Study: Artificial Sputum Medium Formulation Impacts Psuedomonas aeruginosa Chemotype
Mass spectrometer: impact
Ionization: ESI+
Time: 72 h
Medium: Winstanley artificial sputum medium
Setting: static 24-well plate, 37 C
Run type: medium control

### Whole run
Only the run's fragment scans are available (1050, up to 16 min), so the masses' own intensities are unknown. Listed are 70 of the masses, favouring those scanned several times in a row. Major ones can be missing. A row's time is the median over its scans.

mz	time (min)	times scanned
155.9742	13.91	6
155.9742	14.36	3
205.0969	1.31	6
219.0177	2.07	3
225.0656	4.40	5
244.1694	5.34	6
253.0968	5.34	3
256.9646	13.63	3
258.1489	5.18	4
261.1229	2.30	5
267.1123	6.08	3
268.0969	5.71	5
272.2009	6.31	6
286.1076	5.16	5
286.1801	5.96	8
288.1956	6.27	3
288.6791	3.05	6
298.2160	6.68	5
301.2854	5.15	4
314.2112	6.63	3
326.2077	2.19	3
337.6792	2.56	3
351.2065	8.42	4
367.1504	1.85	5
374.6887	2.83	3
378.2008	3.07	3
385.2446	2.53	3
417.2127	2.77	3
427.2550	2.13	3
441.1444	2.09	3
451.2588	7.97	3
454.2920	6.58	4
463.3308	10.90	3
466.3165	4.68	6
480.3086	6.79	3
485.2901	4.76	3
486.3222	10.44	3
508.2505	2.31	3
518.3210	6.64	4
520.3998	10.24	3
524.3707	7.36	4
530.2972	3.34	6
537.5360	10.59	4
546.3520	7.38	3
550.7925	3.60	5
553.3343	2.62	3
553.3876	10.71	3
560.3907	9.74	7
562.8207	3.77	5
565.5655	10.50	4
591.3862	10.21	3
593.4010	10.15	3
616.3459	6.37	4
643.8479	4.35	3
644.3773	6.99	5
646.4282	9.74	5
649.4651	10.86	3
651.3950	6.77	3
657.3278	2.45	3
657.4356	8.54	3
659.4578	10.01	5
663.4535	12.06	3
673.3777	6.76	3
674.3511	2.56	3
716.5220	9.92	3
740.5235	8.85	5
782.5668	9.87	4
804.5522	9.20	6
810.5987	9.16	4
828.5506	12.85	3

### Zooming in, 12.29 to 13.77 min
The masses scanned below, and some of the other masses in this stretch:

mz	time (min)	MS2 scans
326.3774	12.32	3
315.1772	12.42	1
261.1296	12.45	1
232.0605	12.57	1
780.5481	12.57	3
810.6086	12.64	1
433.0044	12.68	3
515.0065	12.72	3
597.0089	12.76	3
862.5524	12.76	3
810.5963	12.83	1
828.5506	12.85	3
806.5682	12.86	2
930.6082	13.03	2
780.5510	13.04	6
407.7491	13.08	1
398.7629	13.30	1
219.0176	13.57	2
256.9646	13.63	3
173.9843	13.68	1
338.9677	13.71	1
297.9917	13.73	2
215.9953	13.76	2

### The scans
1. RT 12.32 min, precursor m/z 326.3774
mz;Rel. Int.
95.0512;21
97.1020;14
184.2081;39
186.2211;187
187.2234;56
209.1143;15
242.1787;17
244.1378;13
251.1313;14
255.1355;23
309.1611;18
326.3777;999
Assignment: [M]+ of C22H48N; a weak lead is Didecyl-dimethylammonium, CCCCCCCCCC[N+](C)(C)CCCCCCCCCC or something close to it.
Fragment ions:
  m/z 186.2211 C12H28N+
  m/z 326.3777 C22H48N+ (precursor)

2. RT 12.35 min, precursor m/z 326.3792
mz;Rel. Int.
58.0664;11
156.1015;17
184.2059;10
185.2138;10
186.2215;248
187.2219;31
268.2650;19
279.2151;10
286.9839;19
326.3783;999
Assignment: C22H48N+; most likely C22H48N as [M]+. No structure assigned. This scan alone may not settle the call.
Fragment ions:
  m/z 184.2059 C12H26N+
  m/z 186.2215 C12H28N+
  m/z 326.3783 C22H48N+ (precursor)

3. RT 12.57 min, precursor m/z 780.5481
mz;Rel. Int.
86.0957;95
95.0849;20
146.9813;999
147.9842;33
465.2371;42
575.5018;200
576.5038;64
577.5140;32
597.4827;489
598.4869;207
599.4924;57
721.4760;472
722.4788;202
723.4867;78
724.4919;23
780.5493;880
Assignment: C42H80NNaO8P+; most likely C42H80NO8P as [M+Na]+. No structure assigned.
Fragment ions:
  m/z 86.0957 C5H12N+
  m/z 146.9813 C2H5NaO4P+
  m/z 465.2371 C23H39NaO6P+
  m/z 721.4760 C39H71NaO8P+ (C3H9N lost)
  m/z 780.5493 C42H80NNaO8P+ (precursor)

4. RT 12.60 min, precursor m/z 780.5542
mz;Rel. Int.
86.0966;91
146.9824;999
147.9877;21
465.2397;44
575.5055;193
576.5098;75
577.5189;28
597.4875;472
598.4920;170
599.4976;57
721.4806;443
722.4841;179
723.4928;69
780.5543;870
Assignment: C42H80NNaO8P+; most likely C42H80NO8P as [M+Na]+. No structure assigned.
Fragment ions:
  m/z 86.0966 C5H12N+
  m/z 146.9824 C2H5NaO4P+
  m/z 721.4806 C39H71NaO8P+ (C3H9N lost)
  m/z 723.4928 C39H73NaO8P+ (C3H7N lost)
  m/z 780.5543 C42H80NNaO8P+ (precursor)

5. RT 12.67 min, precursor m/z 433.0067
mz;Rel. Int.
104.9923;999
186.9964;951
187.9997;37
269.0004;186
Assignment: Likely salt cluster ion: C10H15O10Na6+.

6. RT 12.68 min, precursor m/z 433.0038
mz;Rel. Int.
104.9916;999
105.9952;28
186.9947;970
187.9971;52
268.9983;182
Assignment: Likely salt cluster ion: C10H15O10Na6+.

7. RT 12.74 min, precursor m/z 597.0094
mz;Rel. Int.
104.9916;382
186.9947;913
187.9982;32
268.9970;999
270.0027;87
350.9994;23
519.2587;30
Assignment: Likely salt cluster ion: C14H21O14Na8+.

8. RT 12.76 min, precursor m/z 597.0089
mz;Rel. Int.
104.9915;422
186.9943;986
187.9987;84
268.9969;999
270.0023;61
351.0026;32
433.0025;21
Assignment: Likely salt cluster ion: C14H21O14Na8+.

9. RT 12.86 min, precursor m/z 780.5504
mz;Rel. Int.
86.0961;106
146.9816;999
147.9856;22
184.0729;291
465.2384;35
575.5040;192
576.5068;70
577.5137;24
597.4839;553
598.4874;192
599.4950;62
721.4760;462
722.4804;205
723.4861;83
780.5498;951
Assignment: C42H80NNaO8P+; most likely C42H80NO8P as [M+Na]+. No structure assigned.
Fragment ions:
  m/z 86.0961 C5H12N+
  m/z 146.9816 C2H5NaO4P+
  m/z 575.5040 C37H67O4+
  m/z 721.4760 C39H71NaO8P+ (C3H9N lost)
  m/z 780.5498 C42H80NNaO8P+ (precursor)

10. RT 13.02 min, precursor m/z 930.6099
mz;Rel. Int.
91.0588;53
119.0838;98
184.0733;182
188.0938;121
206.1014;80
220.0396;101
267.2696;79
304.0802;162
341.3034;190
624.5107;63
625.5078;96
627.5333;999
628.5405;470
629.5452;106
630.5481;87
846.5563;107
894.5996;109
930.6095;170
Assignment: C49H89NO13P+; most likely C49H88NO13P as [M+H]+. No structure assigned.
Fragment ions:
  m/z 184.0733 C5H15NO4P+
  m/z 206.1014 C8H16NO5+
  m/z 341.3034 C21H41O3+
  m/z 624.5107 C37H71NO4P+
  m/z 627.5333 C41H71O4+
  m/z 628.5405 C37H75NO4P+
  m/z 846.5563 C45H83O12P+•
  m/z 930.6095 C49H89NO13P+ (precursor)

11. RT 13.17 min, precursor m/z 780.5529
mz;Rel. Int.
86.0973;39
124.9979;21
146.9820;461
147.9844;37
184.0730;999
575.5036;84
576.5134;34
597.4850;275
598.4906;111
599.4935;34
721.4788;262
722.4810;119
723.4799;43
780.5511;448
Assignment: Tentative composition C42H80NNaO8P+.
Fragment ions:
  m/z 146.9820 C2H5NaO4P+
  m/z 575.5036 C37H67O4+
  m/z 721.4788 C39H71NaO8P+ (C3H9N lost)
  m/z 780.5511 C42H80NNaO8P+ (precursor)

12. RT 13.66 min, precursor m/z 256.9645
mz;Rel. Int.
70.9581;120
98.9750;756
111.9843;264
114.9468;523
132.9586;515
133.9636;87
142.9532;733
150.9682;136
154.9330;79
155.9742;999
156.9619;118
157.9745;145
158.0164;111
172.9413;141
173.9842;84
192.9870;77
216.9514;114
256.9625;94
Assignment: Reads as inorganic or metal-containing ion.

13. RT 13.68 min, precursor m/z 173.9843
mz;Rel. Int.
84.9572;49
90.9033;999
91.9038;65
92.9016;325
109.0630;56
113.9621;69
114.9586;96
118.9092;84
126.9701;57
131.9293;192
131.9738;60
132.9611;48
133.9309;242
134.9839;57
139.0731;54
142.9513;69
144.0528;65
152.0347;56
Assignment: Reads as inorganic or metal-containing ion.

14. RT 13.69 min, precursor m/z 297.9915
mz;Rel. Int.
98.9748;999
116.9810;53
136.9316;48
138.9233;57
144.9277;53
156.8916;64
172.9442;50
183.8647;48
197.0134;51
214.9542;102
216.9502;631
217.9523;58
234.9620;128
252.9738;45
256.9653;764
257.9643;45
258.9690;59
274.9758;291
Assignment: Reads as inorganic or metal-containing ion.

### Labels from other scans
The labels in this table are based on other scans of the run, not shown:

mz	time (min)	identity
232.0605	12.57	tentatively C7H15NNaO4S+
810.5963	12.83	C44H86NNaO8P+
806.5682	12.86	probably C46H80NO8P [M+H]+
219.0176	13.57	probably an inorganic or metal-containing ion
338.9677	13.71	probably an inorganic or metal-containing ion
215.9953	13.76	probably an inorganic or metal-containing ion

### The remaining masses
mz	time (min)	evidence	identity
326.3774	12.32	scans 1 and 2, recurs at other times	tentatively Didecyl-dimethylammonium or an isomer, C22H48N [M]+, usually a lab contaminant (perhaps background, or a peak's tail)
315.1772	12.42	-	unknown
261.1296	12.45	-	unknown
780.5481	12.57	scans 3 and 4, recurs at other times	probably C42H80NO8P [M+Na]+ (perhaps background, or a peak's tail)
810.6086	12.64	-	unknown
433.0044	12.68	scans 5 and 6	probably a salt cluster ion
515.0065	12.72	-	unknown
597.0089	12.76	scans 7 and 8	probably a salt cluster ion
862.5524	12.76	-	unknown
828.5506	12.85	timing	probably [M+Na]+ of the molecule that gives 806.5682 (C46H80NO8P)
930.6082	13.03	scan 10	probably C49H88NO13P [M+H]+
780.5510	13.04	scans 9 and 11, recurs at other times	probably C42H80NO8P [M+Na]+ (perhaps background, or a peak's tail)
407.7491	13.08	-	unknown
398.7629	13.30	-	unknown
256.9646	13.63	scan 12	probably an inorganic or metal-containing ion
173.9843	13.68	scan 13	probably an inorganic or metal-containing ion
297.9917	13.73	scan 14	probably an inorganic or metal-containing ion

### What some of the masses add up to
- At 12.86 min, 2 masses probably come from one molecule, C46H80NO8P: 806.5682 [M+H]+ and 828.5506 [M+Na]+.